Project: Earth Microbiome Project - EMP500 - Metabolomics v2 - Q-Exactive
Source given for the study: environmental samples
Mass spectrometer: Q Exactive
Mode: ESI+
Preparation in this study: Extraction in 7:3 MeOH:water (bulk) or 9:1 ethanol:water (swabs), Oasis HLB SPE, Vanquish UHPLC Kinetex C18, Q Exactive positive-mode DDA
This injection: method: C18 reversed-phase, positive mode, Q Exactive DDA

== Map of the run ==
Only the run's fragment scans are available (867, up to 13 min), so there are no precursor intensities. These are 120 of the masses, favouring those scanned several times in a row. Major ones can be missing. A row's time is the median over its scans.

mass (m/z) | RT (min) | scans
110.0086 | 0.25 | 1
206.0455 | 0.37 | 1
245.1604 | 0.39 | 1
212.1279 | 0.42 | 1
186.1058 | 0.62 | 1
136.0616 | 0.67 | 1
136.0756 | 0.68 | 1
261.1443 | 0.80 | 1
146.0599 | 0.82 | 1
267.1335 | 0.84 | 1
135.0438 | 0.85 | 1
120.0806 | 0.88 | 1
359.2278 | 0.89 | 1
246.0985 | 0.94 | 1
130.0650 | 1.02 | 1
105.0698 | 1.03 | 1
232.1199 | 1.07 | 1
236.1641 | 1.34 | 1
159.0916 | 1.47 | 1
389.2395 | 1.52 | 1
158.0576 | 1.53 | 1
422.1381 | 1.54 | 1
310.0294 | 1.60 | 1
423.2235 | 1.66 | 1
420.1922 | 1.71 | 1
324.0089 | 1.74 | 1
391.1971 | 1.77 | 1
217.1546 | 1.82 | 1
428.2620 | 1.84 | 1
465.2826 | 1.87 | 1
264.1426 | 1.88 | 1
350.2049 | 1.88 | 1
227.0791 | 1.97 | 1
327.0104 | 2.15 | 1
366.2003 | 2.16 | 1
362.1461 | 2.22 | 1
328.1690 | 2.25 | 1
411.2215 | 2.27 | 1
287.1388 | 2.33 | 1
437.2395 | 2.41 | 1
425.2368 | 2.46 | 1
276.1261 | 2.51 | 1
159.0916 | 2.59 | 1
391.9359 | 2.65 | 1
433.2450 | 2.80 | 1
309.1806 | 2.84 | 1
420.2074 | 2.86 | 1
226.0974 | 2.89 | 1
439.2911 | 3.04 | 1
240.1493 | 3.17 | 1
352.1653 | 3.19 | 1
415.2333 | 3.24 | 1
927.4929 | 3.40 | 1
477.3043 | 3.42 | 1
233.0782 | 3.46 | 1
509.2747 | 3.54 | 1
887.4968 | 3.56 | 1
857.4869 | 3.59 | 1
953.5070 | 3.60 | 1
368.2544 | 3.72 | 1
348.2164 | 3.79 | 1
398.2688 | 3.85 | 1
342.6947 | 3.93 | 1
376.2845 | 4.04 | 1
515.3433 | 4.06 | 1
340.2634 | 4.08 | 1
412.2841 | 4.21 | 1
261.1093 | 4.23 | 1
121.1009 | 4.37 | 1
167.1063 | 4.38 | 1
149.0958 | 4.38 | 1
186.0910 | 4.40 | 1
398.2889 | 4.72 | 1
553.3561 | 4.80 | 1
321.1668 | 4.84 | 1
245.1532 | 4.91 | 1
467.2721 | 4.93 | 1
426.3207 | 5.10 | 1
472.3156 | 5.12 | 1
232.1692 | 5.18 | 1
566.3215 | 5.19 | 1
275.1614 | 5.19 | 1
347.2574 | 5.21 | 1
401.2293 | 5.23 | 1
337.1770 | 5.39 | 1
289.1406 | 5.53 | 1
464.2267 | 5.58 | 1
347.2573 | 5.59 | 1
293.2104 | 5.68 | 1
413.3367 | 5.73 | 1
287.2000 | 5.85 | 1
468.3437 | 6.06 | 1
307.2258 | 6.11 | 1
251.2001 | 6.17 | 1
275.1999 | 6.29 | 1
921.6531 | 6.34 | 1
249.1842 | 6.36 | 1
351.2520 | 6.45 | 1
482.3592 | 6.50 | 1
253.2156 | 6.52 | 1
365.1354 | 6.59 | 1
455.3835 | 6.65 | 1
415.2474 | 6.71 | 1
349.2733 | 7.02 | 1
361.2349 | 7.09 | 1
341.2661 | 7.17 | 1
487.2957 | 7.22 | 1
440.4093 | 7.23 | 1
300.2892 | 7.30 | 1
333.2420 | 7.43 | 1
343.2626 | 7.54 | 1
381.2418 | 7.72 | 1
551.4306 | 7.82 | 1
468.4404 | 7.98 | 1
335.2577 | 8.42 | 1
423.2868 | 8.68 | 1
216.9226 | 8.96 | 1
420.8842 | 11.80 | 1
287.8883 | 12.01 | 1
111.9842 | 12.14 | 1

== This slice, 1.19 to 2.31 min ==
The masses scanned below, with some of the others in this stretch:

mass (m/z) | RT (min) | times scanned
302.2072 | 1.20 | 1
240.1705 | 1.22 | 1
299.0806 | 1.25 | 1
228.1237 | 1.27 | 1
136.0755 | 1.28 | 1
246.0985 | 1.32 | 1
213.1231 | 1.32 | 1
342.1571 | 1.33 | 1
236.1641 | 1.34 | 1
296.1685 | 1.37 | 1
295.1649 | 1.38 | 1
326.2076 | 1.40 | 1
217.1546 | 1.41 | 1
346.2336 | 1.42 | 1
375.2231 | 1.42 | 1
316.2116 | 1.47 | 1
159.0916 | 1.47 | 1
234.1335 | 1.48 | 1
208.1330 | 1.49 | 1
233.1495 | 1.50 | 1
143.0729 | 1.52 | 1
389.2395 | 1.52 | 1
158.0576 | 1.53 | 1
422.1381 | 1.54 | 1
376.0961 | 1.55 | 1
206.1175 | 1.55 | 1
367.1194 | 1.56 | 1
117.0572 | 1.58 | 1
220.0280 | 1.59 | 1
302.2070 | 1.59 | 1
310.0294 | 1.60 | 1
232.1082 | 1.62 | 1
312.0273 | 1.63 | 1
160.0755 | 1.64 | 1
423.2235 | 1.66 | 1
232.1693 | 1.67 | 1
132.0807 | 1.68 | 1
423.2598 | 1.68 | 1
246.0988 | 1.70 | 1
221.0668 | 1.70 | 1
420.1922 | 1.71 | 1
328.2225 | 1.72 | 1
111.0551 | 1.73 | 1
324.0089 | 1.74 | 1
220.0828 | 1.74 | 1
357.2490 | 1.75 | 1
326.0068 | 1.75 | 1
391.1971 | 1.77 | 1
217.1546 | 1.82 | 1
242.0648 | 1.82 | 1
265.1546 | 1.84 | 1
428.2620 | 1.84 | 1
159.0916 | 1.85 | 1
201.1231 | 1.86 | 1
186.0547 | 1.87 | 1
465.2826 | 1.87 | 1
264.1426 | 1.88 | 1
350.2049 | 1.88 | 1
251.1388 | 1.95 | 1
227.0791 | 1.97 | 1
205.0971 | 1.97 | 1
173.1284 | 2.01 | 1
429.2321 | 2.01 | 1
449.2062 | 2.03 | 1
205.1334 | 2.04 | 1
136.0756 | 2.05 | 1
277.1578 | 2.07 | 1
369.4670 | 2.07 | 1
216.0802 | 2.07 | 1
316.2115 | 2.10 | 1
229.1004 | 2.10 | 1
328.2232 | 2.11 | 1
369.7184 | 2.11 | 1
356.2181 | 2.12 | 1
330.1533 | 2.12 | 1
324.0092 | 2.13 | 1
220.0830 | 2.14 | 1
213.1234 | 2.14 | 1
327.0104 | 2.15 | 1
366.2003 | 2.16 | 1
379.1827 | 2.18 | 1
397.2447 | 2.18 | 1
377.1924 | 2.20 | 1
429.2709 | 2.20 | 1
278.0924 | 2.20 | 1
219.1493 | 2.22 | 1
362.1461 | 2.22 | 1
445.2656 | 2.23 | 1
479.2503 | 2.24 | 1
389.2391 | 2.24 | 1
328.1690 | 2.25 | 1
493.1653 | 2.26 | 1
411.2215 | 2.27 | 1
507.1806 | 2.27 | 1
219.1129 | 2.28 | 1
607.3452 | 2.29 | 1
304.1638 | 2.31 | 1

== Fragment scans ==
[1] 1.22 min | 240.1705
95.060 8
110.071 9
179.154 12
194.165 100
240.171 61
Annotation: Likely formula C12H21N3O2 ([M+H]+, ion C12H22N3O2+). (p = 0.99). Class: Carboxylic acids and derivatives.
Possible structures for C12H21N3O2 [M+H]+ (probability): 7% 2-(hexylamino)-3-(1H-imidazol-5-yl)propanoic acid, CCCCCCNC(Cc1cnc[nH]1)C(=O)O | 5% 2-amino-3-(1-hexylimidazol-4-yl)propanoic acid, CCCCCCn1cnc(CC(N)C(=O)O)c1 | 4% 2-amino-3-(1H-imidazol-5-yl)nonanoic acid, CCCCCCC(c1cnc[nH]1)C(N)C(=O)O | 84% other
Peak formulas, by exact mass: 240.171 precursor | 194.165 C11H20N3+ (CH2O2 lost) | 179.154 C11H19N2+ (CH3NO2 lost) | 110.071 C5H8N3+ (C7H14O2 lost) | 95.060 C5H7N2+ (C7H15NO2 lost)

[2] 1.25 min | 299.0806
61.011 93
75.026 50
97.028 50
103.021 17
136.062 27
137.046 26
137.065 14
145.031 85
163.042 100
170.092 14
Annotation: [M+H]+ of C11H14N4O4S. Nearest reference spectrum 5'-Methylthioinosine, CSCC1OC(n2cnc3c(=O)nc[nH]c32)C(O)C1O; the fit is partial, so an isomer is as likely. Belongs to 5-deoxyribonucleosides.
Peak formulas, by exact mass: 163.042 C6H11O3S+ (C5H4N4O lost) | 145.031 C6H9O2S+ (C5H6N4O2 lost) | 137.046 C5H5N4O+ (C6H10O3S lost) | 103.021 C4H7OS+ (C7H8N4O3 lost) | 97.028 C5H5O2+ | 75.026 C3H7S+ | 61.011 C2H5S+

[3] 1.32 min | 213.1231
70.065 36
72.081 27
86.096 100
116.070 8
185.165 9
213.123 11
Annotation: Likely formula C10H16N2O3 ([M+H]+, ion C10H17N2O3+). (p = 0.94). Class: Carboxylic acids and derivatives.
Possible structures for C10H16N2O3 [M+H]+ (probability): 32% Pro-Pro, O=C(O)C1CCCN1C(=O)C1CCCN1 | 68% other
Peak formulas, by exact mass: 213.123 precursor | 116.070 C5H10NO2+ (C5H7NO lost) | 86.096 C5H12N+ (C5H5NO3 lost) | 72.081 C4H10N+ (C6H7NO3 lost) | 70.065 C4H8N+ (C6H9NO3 lost)

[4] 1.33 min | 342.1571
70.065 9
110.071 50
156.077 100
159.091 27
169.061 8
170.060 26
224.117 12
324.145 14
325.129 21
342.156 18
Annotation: The ion is C17H20N5O3+. (p = 0.99). Class: Carboxylic acids and derivatives.
Peak formulas, by exact mass: 342.156 precursor | 325.129 C17H17N4O3+ (NH3 lost) | 324.145 C17H18N5O2+ (H2O lost) | 224.117 C14H14N3+ (C3H6N2O3 lost) | 170.060 C11H8NO+ (C6H12N4O2 lost) | 169.061 C7H9N2O3+ (C10H11N3 lost) | 159.091 C10H11N2+ (C7H9N3O3 lost) | 156.077 C6H10N3O2+ (C11H10N2O lost) | 110.071 C5H8N3+ | 70.065 C4H8N+

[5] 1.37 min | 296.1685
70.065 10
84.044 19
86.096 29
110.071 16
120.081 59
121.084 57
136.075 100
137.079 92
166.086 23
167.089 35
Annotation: Low-mass fragments fit 136.075 C8H10NO+, 120.081 C8H10N+, 110.071 C5H8N3+, 86.096 C5H12N+, 84.044 C4H6NO+, 70.065 C4H8N+. Possible markers: 136.075 (tyrosine immonium), 120.081 (phenylalanine immonium), 110.071 (histidine immonium). Formula candidates: C11H23N5NaO3+ 0.08. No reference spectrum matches.

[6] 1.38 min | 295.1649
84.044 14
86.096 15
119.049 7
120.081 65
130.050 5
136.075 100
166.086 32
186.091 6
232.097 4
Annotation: Tentative: H-Tyr-Leu-OH (C15H22N2O4, [M+H]+), CC(C)CC(NC(=O)C(N)Cc1ccc(O)cc1)C(=O)O, or a close isomer. Compound class: Organic acids and derivatives / Carboxylic acids and derivatives.
Peak formulas, by exact mass: 166.086 C9H12NO2+ (C6H11NO2 lost) | 136.075 C8H10NO+ (C7H13NO3 lost) | 120.081 C8H10N+ (C7H13NO4 lost) | 119.049 C8H7O+ (C7H16N2O3 lost) | 86.096 C5H12N+ | 84.044 C4H6NO+

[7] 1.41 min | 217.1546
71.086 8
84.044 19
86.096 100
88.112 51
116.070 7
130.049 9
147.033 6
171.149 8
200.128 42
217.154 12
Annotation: Likely formula C10H20N2O3 ([M+H]+, ion C10H21N2O3+). (p = 0.98). Class: Carboxylic acids and derivatives.
Possible structures for C10H20N2O3 [M+H]+ (probability): 16% 2-amino-5-oxo-5-(pentylamino)pentanoic acid, CCCCCNC(=O)CCC(N)C(=O)O | 7% 2-amino-5-(2-methylbutylamino)-5-oxopentanoic acid, CCC(C)CNC(=O)CCC(N)C(=O)O (in silico) | 7% CC(C)CCNC(=O)CCC(N)C(=O)O (in silico) | 70% other
Peak formulas, by exact mass: 217.154 precursor | 200.128 C10H18NO3+ (NH3 lost) | 171.149 C9H19N2O+ (CH2O2 lost) | 130.049 C5H8NO3+ (C5H13N lost) | 116.070 C5H10NO2+ (C5H11NO lost) | 88.112 C5H14N+ (C5H7NO3 lost) | 86.096 C5H12N+ (C5H9NO3 lost) | 84.044 C4H6NO+ (C6H15NO2 lost) | 71.086 C5H11+ (C5H10N2O3 lost)

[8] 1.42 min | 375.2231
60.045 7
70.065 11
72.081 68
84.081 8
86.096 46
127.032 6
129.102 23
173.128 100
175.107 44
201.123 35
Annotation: Likely formula C16H30N4O6 ([M+H]+, ion C16H31N4O6+). (p = 0.96). Class: Polypeptides.
Peak formulas, by exact mass: 201.123 C9H17N2O3+ (C7H14N2O3 lost) | 175.107 C7H15N2O3+ | 173.128 C8H17N2O2+ | 129.102 C6H13N2O+ | 86.096 C5H12N+ | 84.081 C5H10N+ | 72.081 C4H10N+ | 70.065 C4H8N+ | 60.045 C2H6NO+

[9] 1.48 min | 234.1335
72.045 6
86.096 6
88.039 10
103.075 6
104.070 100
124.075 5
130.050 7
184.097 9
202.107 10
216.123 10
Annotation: [M+H]+ of C10H19NO5; best candidate, uncertain: Methyl pantothenate, COC(=O)CCNC(=O)C(O)C(C)(C)CO. (p = 0.64). Class: Carboxylic acids and derivatives.
Possible structures for C10H19NO5 [M+H]+ (probability): 64% Methyl pantothenate, COC(=O)CCNC(=O)C(O)C(C)(C)CO | 36% other
Peak formulas, by exact mass: 216.123 C10H18NO4+ (H2O lost) | 202.107 C9H16NO4+ (CH4O lost) | 184.097 C9H14NO3+ | 130.050 C5H8NO3+ (C5H12O2 lost) | 124.075 C7H10NO+ | 104.070 C4H10NO2+ (C6H10O3 lost) | 103.075 C5H11O2+ (C5H9NO3 lost) | 88.039 C3H6NO2+ (C7H14O3 lost) | 86.096 C5H12N+ (C5H8O5 lost) | 72.045 C3H6NO+ (C7H14O4 lost)

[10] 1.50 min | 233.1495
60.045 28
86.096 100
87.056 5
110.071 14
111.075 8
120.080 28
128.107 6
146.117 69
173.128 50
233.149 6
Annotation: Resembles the [M+H]+ spectrum of Ser-Ile (CCC(C)C(NC(=O)C(N)CO)C(=O)O, m/z 219.1339); the precursor differs by +CH2. Formula C10H20N2O4, [M+H]+. The link is tentative.
Peak formulas, by exact mass: 233.149 precursor | 173.128 C8H17N2O2+ (C2H4O2 lost) | 146.117 C7H16NO2+ (C3H5NO2 lost) | 128.107 C7H14NO+ (C3H7NO3 lost) | 87.056 C3H7N2O+ (C7H14O3 lost) | 86.096 C5H12N+ (C5H9NO4 lost) | 60.045 C2H6NO+ (C8H15NO3 lost)

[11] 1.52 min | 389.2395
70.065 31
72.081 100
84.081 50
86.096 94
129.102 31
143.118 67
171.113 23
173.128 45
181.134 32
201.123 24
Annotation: Likely formula C17H32N4O6 ([M+H]+, ion C17H33N4O6+). (p = 0.94). Class: Polypeptides.
Possible structures for C17H32N4O6 [M+H]+ (probability): 13% CCC(C)C(NC(=O)CN)C(=O)NC(C(=O)NC(C(=O)O)C(C)O)C(C)C (in silico) | 87% other
Peak formulas, by exact mass: 201.123 C9H17N2O3+ (C8H16N2O3 lost) | 181.134 C10H17N2O+ | 173.128 C8H17N2O2+ | 171.113 C8H15N2O2+ | 143.118 C7H15N2O+ | 129.102 C6H13N2O+ | 86.096 C5H12N+ | 84.081 C5H10N+ | 72.081 C4H10N+ | 70.065 C4H8N+

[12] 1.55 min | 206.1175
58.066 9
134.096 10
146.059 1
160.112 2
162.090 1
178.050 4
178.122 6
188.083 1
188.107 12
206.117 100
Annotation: Likely formula C12H15NO2 ([M+H]+, ion C12H16NO2+). (p = 0.71).
Possible structures for C12H15NO2 [M+H]+ (probability): 20% 2-oxo-N-(4-propylphenyl)propanamide, CCCc1ccc(NC(=O)C(C)=O)cc1 | 80% other
Peak formulas, by exact mass: 206.117 precursor | 188.107 C12H14NO+ (H2O lost) | 188.083 C12H12O2+• | 178.122 C11H16NO+ (CO lost) | 162.090 C10H12NO+ (C2H4O lost) | 160.112 C11H14N+ (CH2O2 lost) | 146.059 C9H8NO+ (C3H8O lost) | 134.096 C9H12N+ (C3H4O2 lost) | 58.066 C3H8N+ (C9H8O2 lost)

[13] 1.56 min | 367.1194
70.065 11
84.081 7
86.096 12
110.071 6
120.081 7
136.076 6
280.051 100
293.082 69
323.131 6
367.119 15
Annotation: Low-mass fragments fit 136.076 C8H10NO+, 120.081 C8H10N+, 110.071 C5H8N3+, 86.096 C5H12N+, 84.081 C5H10N+, 70.065 C4H8N+. Formula candidates: C17H20N4NaO2S+ 0.12. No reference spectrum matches.

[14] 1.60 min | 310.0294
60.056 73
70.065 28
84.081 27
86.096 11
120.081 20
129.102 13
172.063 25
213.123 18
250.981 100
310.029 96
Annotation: Likely formula C11H12BrN5O ([M+H]+, ion C11H13BrN5O+). (p = 0.98). Class: Carboxylic acids and derivatives.
Possible structures for C11H12BrN5O [M+H]+ (probability): 9% Monobromoisophakellin, NC1=NC23CCCN2C(=O)c2[nH]cc(Br)c2C3N1 | 5% monobromophakellin, NC1=NC23CCCN2C(=O)c2cc(Br)cn2C3N1 | 5% NC1=NC2n3c(Br)ccc3C(=O)N3CCCC23N1 | 81% other
Peak formulas, by exact mass: 310.029 precursor | 250.981 C10H8BrN2O+ (CH5N3 lost) | 172.063 C10H8N2O+• | 120.081 C8H10N+ (C3H3BrN4O lost) | 84.081 C5H10N+ | 70.065 C4H8N+

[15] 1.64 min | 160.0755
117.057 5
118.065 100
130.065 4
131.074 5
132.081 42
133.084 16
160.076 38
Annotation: Likely formula C10H9NO ([M+H]+, ion C10H10NO+). (p = 0.95). Class: Indoles and derivatives.
Possible structures for C10H9NO [M+H]+ (probability): 29% Indole-3-acetaldehyde, O=CCc1c[nH]c2ccccc12 | 71% other
Peak formulas, by exact mass: 160.076 precursor | 132.081 C9H10N+ (CO lost) | 130.065 C9H8N+ (CH2O lost) | 118.065 C8H8N+ (C2H2O lost)

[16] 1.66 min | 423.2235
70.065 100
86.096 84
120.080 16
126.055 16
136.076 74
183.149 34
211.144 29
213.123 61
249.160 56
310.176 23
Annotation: Likely formula C20H30N4O6 ([M+H]+, ion C20H31N4O6+). (p = 0.95).
Possible structures for C20H30N4O6 [M+H]+ (probability): 12% CC(=O)NC(C)C(=O)N1CCCC1C(=O)N1CCCC1C(=O)N1CCCC1C(=O)O (in silico) | 88% other
Peak formulas, by exact mass: 310.176 C15H24N3O4+ (C5H7NO2 lost) | 249.160 C14H21N2O2+ (C6H10N2O4 lost) | 213.123 C10H17N2O3+ | 211.144 C11H19N2O2+ | 183.149 C10H19N2O+ | 136.076 C8H10NO+ | 126.055 C6H8NO2+ | 120.080 C8H10N+ | 86.096 C5H12N+ | 70.065 C4H8N+

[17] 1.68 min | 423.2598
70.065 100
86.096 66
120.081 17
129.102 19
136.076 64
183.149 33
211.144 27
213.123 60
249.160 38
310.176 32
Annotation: Likely formula C21H34N4O5 ([M+H]+, ion C21H35N4O5+). (p = 0.96). Class: Polypeptides.
Possible structures for C21H34N4O5 [M+H]+ (probability): 12% CC(C)CC(N)C(=O)N1CCCC1C(=O)N1CCCC1C(=O)N1CCCC1C(=O)O (in silico) | 9% CCC(C)C(N)C(=O)N1CCCC1C(=O)N1CCCC1C(=O)N1CCCC1C(=O)O (in silico) | 79% other
Peak formulas, by exact mass: 310.176 C15H24N3O4+ (C6H11NO lost) | 249.160 C14H21N2O2+ (C7H14N2O3 lost) | 213.123 C10H17N2O3+ | 211.144 C11H19N2O2+ | 183.149 C10H19N2O+ | 136.076 C8H10NO+ | 129.102 C6H13N2O+ | 120.081 C8H10N+ | 86.096 C5H12N+ | 70.065 C4H8N+

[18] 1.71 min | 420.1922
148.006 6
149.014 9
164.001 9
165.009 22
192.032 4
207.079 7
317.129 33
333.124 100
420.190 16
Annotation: Formula candidates: C21H27FN3O5+ 0.80; C19H31N3NaO4S+ 0.19. Top candidate: [M+H]+ of C21H26FN3O5. Assuming C21H27FN3O5+: fragment formulas: 333.124 C17H18FN2O4+, 317.129 C17H18FN2O3+, 207.079 C15H11O+. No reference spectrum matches.

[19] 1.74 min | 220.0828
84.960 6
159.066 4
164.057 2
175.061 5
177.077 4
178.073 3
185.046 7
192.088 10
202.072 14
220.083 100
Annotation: Level 2: C9H9N5O2 | [M+H]+ | CCC(=O)c1cnc2[nH]c(N)nc(=O)c2n1 A positional isomer or stereoisomer could give the same spectrum.
Peak formulas, by exact mass: 220.083 precursor | 202.072 C9H8N5O+ (H2O lost) | 192.088 C8H10N5O+ (CO lost) | 185.046 C9H5N4O+ (H2O + NH3 lost) | 178.073 C7H8N5O+ (C2H2O lost) | 177.077 C8H9N4O+ (HNCO lost) | 175.061 C8H7N4O+ (CH3NO lost) | 164.057 C6H6N5O+ (C3H4O lost) | 159.066 C8H7N4+ (CH3NO2 lost)

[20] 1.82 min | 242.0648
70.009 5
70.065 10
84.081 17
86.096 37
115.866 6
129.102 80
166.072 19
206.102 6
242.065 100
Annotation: Appears at about the same time as scan 19, and together they fit one molecule, C9H9N5O2, as [M+H]+ there and [M+Na]+ here. The ion is then C9H9N5NaO2+.

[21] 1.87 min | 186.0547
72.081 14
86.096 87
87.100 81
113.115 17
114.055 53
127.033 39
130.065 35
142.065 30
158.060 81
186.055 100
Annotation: Likely formula C11H7NO2 ([M+H]+, ion C11H8NO2+).

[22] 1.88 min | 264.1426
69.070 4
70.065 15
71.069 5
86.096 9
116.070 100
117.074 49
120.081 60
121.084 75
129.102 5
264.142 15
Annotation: Low-mass fragments fit 120.081 C8H10N+, 116.070 C5H10NO2+, 86.096 C5H12N+, 70.065 C4H8N+. Possible markers: 120.081 (phenylalanine immonium). Formula: undetermined. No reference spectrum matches.

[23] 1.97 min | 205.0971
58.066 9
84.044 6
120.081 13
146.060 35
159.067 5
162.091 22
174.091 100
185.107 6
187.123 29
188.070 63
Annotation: Likely formula C11H12N2O2 ([M+H]+, ion C11H13N2O2+). (p = 0.91).
Peak formulas, by exact mass: 188.070 C11H10NO2+ (NH3 lost) | 162.091 C10H12NO+ (HNCO lost) | 146.060 C9H8NO+ (C2H5NO lost) | 120.081 C8H10N+ (C3H3NO2 lost) | 84.044 C4H6NO+ (C7H7NO lost) | 58.066 C3H8N+ (C8H5NO2 lost)

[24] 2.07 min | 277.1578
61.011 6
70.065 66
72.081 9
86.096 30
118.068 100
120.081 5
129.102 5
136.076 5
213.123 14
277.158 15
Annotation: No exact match. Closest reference: Met-Leu, CSCCC(N)C(=O)NC(CC(C)C)C(=O)O ([M+H]+ 263.1424), shifted by +14.0157 (+CH2). That gives C12H24N2O3S ([M+H]+). Most simply one more CH2 (methylated form or homolog), position undetermined. The link is tentative.
Peak formulas, by exact mass: 277.158 precursor | 120.081 C8H10N+ | 118.068 C5H12NS+ (C7H13NO3 lost) | 86.096 C5H12N+ (C7H13NO3S lost) | 70.065 C4H8N+ | 61.011 C2H5S+

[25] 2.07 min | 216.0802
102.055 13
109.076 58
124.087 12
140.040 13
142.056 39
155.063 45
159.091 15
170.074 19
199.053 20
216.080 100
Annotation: Likely formula C8H13N3O2S ([M+H]+, ion C8H14N3O2S+). (p = 0.91). Class: Carboxylic acids and derivatives.
Possible structures for C8H13N3O2S [M+H]+ (probability): 9% CSc1ncn(C)c1CC(N)C(=O)O (in silico) | 8% CSc1ncc(CC(N)C(=O)O)n1C | 83% other
Peak formulas, by exact mass: 216.080 precursor | 199.053 C8H11N2O2S+ (NH3 lost) | 170.074 C7H12N3S+ (CH2O2 lost) | 155.063 C7H11N2S+ (CH3NO2 lost) | 140.040 C6H8N2S+• | 124.087 C6H10N3+ (C2H4O2S lost) | 109.076 C6H9N2+ (C2H5NO2S lost) | 102.055 C4H8NO2+ (C4H6N2S lost)

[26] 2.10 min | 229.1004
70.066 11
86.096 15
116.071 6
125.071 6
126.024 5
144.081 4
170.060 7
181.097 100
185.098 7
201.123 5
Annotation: Likely formula C10H16N2O2S ([M+H]+, ion C10H17N2O2S+). (p = 0.94). Class: Carboxylic acids and derivatives.
Possible structures for C10H16N2O2S [M+H]+ (probability): 49% cyclo(methionylpropyl), CSCCC1NC(=O)C2CCCN2C1=O | 51% other
Peak formulas, by exact mass: 181.097 C9H13N2O2+ (CH4S lost) | 144.081 C10H10N+ | 125.071 C6H9N2O+ (C4H8OS lost) | 116.071 C5H10NO2+ (C5H7NS lost) | 86.096 C5H12N+ (C5H5NO2S lost)

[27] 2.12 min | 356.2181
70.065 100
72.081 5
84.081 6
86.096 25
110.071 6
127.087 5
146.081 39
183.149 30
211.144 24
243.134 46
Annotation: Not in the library, but it fragments like diprotin A (CCC(C)C(N)C(=O)N1CCCC1C(=O)NC(C(=O)O)C(C)CC) offset by +13.9793 = +O -H2. That gives C17H29N3O5 ([M+H]+). Reads as CH2 oxidized to a carbonyl. Treat the relationship as a lead only.
Peak formulas, by exact mass: 243.134 C11H19N2O4+ (C6H11NO lost) | 211.144 C11H19N2O2+ (C6H11NO3 lost) | 183.149 C10H19N2O+ (C7H11NO4 lost) | 146.081 C6H12NO3+ | 86.096 C5H12N+ | 84.081 C5H10N+ | 72.081 C4H10N+ | 70.065 C4H8N+

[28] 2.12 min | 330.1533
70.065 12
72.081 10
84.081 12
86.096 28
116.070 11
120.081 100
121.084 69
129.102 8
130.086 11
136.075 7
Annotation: Low-mass fragments fit 136.075 C8H10NO+, 130.086 C6H12NO2+, 129.102 C6H13N2O+, 120.081 C8H10N+, 116.070 C5H10NO2+, 86.096 C5H12N+, 84.081 C5H10N+, 72.081 C4H10N+, 70.065 C4H8N+. Possible markers: 120.081 (phenylalanine immonium), 86.096 (leucine or isoleucine immonium). Formula: undetermined. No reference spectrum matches.

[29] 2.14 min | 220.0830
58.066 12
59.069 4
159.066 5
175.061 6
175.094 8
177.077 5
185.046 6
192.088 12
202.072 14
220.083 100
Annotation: Level 3: C9H9N5O2 | [M+H]+ | C(C)C(=O)c1cnc2[nH]c(N)nc(=O)c2n1 or isomer.
Peak formulas, by exact mass: 220.083 precursor | 202.072 C9H8N5O+ (H2O lost) | 192.088 C8H10N5O+ (CO lost) | 185.046 C9H5N4O+ (H2O + NH3 lost) | 177.077 C8H9N4O+ (HNCO lost) | 175.061 C8H7N4O+ (CH3NO lost) | 159.066 C8H7N4+ (CH3NO2 lost)

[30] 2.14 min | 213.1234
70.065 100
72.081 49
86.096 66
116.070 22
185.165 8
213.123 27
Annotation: Likely formula C10H16N2O3 ([M+H]+, ion C10H17N2O3+). (p = 0.76). Class: Carboxylic acids and derivatives.
Possible structures for C10H16N2O3 [M+H]+ (probability): 38% Pro-Pro, O=C(O)C1CCCN1C(=O)C1CCCN1 | 62% other
Peak formulas, by exact mass: 213.123 precursor | 116.070 C5H10NO2+ (C5H7NO lost) | 86.096 C5H12N+ (C5H5NO3 lost) | 72.081 C4H10N+ (C6H7NO3 lost) | 70.065 C4H8N+ (C6H9NO3 lost)

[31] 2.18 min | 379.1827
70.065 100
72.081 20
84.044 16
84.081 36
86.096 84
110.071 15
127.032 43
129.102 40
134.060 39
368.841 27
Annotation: Low-mass fragments fit 129.102 C6H13N2O+, 110.071 C5H8N3+, 86.096 C5H12N+, 84.081 C5H10N+, 84.044 C4H6NO+, 72.081 C4H10N+, 70.065 C4H8N+. Possible markers: 110.071 (histidine immonium), 86.096 (leucine or isoleucine immonium), 84.081 (lysine or pipecolate immonium). Formula: undetermined. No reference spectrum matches.

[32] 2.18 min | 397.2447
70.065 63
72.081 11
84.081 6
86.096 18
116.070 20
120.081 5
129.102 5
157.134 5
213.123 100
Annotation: Likely formula C19H32N4O5 ([M+H]+, ion C19H33N4O5+). (p = 0.98). Class: Polypeptides.
Possible structures for C19H32N4O5 [M+H]+ (probability): 9% CC(C)CC(NC(=O)C(C)N)C(=O)N1CCCC1C(=O)N1CCCC1C(=O)O (in silico) | 7% CCC(C)C(NC(=O)C(C)N)C(=O)N1CCCC1C(=O)N1CCCC1C(=O)O (in silico) | 3% CC(C)CC(N)C(=O)NC(C)C(=O)N1CCCC1C(=O)N1CCCC1C(=O)O (in silico) | 81% other
Peak formulas, by exact mass: 213.123 C10H17N2O3+ (C9H16N2O2 lost) | 157.134 C8H17N2O+ | 129.102 C6H13N2O+ | 120.081 C8H10N+ | 116.070 C5H10NO2+ | 86.096 C5H12N+ | 84.081 C5H10N+ | 72.081 C4H10N+ | 70.065 C4H8N+

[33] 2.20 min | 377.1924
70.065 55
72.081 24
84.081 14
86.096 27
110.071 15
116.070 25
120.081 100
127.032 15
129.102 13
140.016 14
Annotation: Low-mass fragments fit 129.102 C6H13N2O+, 120.081 C8H10N+, 116.070 C5H10NO2+, 110.071 C5H8N3+, 86.096 C5H12N+, 84.081 C5H10N+, 72.081 C4H10N+, 70.065 C4H8N+. Possible markers: 120.081 (phenylalanine immonium), 86.096 (leucine or isoleucine immonium), 70.065 (proline immonium). Formula candidates: C17H33N2O3S2+ 0.18. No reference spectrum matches.

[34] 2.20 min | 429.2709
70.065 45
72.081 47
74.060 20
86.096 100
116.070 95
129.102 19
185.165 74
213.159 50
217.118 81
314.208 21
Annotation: Likely formula C20H36N4O6 ([M+H]+, ion C20H37N4O6+). (p = 0.96).
Peak formulas, by exact mass: 314.208 C15H28N3O4+ (C5H9NO2 lost) | 217.118 C9H17N2O4+ | 213.159 C11H21N2O2+ | 185.165 C10H21N2O+ | 129.102 C6H13N2O+ | 116.070 C5H10NO2+ | 86.096 C5H12N+ | 74.060 C3H8NO+ | 72.081 C4H10N+ | 70.065 C4H8N+

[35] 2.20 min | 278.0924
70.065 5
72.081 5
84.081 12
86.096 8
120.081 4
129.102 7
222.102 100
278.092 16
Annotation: Formula only (level 4): ion C16H12N3O2+; adduct uncertain.
Peak formulas, by exact mass: 278.092 precursor | 222.102 C14H12N3+ (C2O2 lost)

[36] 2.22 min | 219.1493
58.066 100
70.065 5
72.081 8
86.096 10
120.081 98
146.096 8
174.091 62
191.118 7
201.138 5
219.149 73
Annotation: Likely formula C13H18N2O ([M+H]+, ion C13H19N2O+). (p = 0.97).
Possible structures for C13H18N2O [M+H]+ (probability): 26% 5-MeO-DMT, COc1ccc2[nH]cc(CCN(C)C)c2c1 | 74% other
Peak formulas, by exact mass: 219.149 precursor | 201.138 C13H17N2+ (H2O lost) | 191.118 C11H15N2O+ (C2H4 lost) | 174.091 C11H12NO+ (C2H7N lost) | 146.096 C10H12N+ (C3H7NO lost) | 120.081 C8H10N+ (C5H9NO lost) | 86.096 C5H12N+ (C8H7NO lost) | 72.081 C4H10N+ (C9H9NO lost) | 70.065 C4H8N+ (C9H11NO lost) | 58.066 C3H8N+ (C10H11NO lost)

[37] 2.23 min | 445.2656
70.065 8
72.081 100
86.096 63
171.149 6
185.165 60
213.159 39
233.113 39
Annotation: Likely formula C20H36N4O7 ([M+H]+, ion C20H37N4O7+). (p = 1.00).
Possible structures for C20H36N4O7 [M+H]+ (probability): 9% CC(C)CC(N)C(=O)NC(C(=O)NC(C(=O)NC(CC(=O)O)C(=O)O)C(C)C)C(C)C (in silico) | 4% CC(C)CC(NC(=O)C(N)C(C)C)C(=O)NC(C(=O)NC(CC(=O)O)C(=O)O)C(C)C (in silico) | 87% other
Peak formulas, by exact mass: 233.113 C9H17N2O5+ | 213.159 C11H21N2O2+ | 185.165 C10H21N2O+ | 171.149 C9H19N2O+ | 86.096 C5H12N+ | 72.081 C4H10N+ | 70.065 C4H8N+

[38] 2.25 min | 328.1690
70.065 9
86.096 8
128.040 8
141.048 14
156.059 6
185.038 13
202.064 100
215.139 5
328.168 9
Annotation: Formula candidates: C15H26N3O3S+ 0.71. Top candidate: [M+H]+ of C15H25N3O3S. Assuming C15H26N3O3S+: fragments: 215.139 C10H19N2O3+, 202.064 C7H12N3O2S+, 185.038 C7H9N2O2S+, 156.059 C6H10N3S+, 141.048 C6H9N2S+, 86.096 C5H12N+, 70.065 C4H8N+. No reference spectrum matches.

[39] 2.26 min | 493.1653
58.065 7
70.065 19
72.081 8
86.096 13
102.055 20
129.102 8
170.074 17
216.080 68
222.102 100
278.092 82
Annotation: Low-mass fragments fit 129.102 C6H13N2O+, 102.055 C4H8NO2+, 86.096 C5H12N+, 72.081 C4H10N+, 70.065 C4H8N+, 58.065 C3H8N+. Possible markers: 70.065 (proline immonium). Formula candidates: C32H21N4O2+ 0.11. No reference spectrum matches.

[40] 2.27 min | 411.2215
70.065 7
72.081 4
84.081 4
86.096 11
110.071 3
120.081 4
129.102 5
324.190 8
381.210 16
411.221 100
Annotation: Ion formula probably C17H32N4NaO6+. (p = 0.65).
Peak formulas, by exact mass: 411.221 precursor | 381.210 C16H30N4NaO5+ (CH2O lost) | 324.190 C14H27N3NaO4+ (C3H5NO2 lost) | 129.102 C6H13N2O+ | 120.081 C8H10N+ | 110.071 C5H8N3+ | 86.096 C5H12N+ | 84.081 C5H10N+ | 72.081 C4H10N+ | 70.065 C4H8N+

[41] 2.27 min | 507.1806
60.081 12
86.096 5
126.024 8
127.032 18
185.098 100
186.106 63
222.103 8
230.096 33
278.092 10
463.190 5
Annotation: Low-mass fragments fit 86.096 C5H12N+, 60.081 C3H10N+. Formula: undetermined. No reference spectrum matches.

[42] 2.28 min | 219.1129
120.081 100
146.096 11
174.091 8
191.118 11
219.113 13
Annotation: The ion is C12H15N2O2+. (p = 1.00). Class: Carboxylic acids and derivatives.
Possible structures for C12H14N2O2 [M+H]+ (probability): 46% Cyclo(L-Phe-Ala), CC1NC(=O)C(Cc2ccccc2)NC1=O | 54% other
Peak formulas, by exact mass: 219.113 precursor | 191.118 C11H15N2O+ (CO lost) | 174.091 C11H12NO+ (CH3NO lost) | 146.096 C10H12N+ (C2H3NO2 lost) | 120.081 C8H10N+ (C4H5NO2 lost)

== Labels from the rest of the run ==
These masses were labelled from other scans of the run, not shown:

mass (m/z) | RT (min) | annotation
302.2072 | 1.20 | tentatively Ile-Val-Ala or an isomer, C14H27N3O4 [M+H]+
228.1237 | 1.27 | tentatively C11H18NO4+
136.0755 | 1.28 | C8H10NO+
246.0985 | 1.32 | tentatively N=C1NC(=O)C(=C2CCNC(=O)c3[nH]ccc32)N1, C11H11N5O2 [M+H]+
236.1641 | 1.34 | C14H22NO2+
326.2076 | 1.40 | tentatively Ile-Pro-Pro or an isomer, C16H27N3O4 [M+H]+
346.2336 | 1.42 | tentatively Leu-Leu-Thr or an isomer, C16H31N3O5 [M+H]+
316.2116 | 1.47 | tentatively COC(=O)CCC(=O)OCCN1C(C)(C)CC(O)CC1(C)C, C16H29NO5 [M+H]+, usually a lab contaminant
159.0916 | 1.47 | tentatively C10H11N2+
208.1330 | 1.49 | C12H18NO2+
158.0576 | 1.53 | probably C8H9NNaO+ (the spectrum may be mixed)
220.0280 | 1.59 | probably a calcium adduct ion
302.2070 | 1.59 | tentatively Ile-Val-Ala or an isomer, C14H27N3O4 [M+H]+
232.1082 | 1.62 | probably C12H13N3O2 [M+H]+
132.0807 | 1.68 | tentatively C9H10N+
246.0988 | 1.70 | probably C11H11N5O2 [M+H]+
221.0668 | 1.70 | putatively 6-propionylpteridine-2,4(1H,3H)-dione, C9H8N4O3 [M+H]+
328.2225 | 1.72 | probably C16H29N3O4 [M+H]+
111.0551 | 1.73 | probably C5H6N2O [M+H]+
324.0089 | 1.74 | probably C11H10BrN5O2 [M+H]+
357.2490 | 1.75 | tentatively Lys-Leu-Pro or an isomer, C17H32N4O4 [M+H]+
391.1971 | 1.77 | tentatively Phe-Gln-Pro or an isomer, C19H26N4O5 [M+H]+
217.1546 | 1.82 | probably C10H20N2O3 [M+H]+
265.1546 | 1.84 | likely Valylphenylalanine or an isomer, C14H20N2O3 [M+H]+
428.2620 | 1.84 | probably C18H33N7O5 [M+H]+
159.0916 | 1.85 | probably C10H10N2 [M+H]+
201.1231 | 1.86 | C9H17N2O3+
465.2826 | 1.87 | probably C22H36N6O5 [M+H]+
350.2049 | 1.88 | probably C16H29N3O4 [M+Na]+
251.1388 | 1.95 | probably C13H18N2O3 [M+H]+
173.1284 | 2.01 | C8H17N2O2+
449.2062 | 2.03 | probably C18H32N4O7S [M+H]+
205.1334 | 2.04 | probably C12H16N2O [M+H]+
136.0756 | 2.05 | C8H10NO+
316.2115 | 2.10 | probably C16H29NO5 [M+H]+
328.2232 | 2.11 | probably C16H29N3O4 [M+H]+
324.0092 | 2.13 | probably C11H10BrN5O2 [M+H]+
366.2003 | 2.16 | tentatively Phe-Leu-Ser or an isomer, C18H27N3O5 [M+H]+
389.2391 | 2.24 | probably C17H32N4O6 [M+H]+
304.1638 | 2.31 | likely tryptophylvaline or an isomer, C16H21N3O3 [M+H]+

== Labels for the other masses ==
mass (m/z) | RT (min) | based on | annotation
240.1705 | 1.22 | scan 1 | probably C12H21N3O2 [M+H]+
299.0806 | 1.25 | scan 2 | tentatively 5'-Methylthioinosine or an isomer, C11H14N4O4S [M+H]+
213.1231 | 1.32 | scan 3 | probably C10H16N2O3 [M+H]+
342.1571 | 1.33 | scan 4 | C17H20N5O3+
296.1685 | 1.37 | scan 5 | unknown
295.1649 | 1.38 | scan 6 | tentatively H-Tyr-Leu-OH or an isomer, C15H22N2O4 [M+H]+
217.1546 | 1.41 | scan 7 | probably C10H20N2O3 [M+H]+
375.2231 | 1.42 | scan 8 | probably C16H30N4O6 [M+H]+
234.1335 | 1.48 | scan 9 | tentatively Methyl pantothenate, C10H19NO5 [M+H]+
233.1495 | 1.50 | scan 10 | probably C10H20N2O4 [M+H]+
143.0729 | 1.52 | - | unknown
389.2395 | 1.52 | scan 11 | probably C17H32N4O6 [M+H]+
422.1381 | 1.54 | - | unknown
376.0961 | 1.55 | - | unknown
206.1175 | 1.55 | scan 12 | probably C12H15NO2 [M+H]+
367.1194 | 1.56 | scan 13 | unknown
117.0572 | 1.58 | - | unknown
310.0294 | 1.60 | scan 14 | probably C11H12BrN5O [M+H]+
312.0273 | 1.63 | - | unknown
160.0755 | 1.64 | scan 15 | probably C10H9NO [M+H]+
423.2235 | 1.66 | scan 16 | probably C20H30N4O6 [M+H]+
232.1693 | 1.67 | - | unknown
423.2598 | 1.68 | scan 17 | probably C21H34N4O5 [M+H]+
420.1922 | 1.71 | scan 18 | unknown
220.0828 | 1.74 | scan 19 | putatively CCC(=O)c1cnc2[nH]c(N)nc(=O)c2n1, C9H9N5O2 [M+H]+
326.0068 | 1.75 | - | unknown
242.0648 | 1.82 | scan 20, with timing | probably [M+Na]+ of the molecule that gives 220.0828 (putatively CCC(=O)c1cnc2[nH]c(N)nc(=O)c2n1)
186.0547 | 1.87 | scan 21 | probably C11H7NO2 [M+H]+
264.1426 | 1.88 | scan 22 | unknown
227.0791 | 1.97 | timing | probably [M+Na]+ of the molecule that gives 205.0971 (C11H12N2O2)
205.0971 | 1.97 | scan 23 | probably C11H12N2O2 [M+H]+
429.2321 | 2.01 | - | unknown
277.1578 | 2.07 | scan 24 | probably C12H24N2O3S [M+H]+
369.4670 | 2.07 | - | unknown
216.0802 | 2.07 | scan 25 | probably C8H13N3O2S [M+H]+
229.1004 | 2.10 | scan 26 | probably C10H16N2O2S [M+H]+
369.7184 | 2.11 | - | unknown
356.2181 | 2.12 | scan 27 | probably C17H29N3O5 [M+H]+
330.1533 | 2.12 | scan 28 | unknown
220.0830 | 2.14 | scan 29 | tentatively CCC(=O)c1cnc2[nH]c(N)nc(=O)c2n1 or an isomer, C9H9N5O2 [M+H]+
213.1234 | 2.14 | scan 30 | probably C10H16N2O3 [M+H]+
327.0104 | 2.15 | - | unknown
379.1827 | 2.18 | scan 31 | unknown
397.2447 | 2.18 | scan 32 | probably C19H32N4O5 [M+H]+
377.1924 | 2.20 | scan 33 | unknown
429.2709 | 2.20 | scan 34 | probably C20H36N4O6 [M+H]+
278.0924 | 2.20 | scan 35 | C16H12N3O2+
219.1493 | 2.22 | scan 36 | probably C13H18N2O [M+H]+
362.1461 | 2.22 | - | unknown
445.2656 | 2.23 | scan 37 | probably C20H36N4O7 [M+H]+
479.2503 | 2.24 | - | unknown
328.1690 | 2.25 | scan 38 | unknown
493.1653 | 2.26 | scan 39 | unknown
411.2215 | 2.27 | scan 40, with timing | probably [M+Na]+ of the molecule that gives 389.2391 (C17H32N4O6)
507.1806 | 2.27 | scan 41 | unknown
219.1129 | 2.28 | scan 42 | C12H15N2O2+
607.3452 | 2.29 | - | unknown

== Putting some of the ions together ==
- At 1.74 min, 2 masses probably come from one molecule, putatively CCC(=O)c1cnc2[nH]c(N)nc(=O)c2n1 (C9H9N5O2): 220.0828 [M+H]+ and 242.0648 [M+Na]+.
- At 1.97 min, 2 masses probably come from one molecule, C11H12N2O2: 205.0971 [M+H]+ and 227.0791 [M+Na]+.
- At 2.24 min, 2 masses probably come from one molecule, C17H32N4O6: 389.2391 [M+H]+ and 411.2215 [M+Na]+.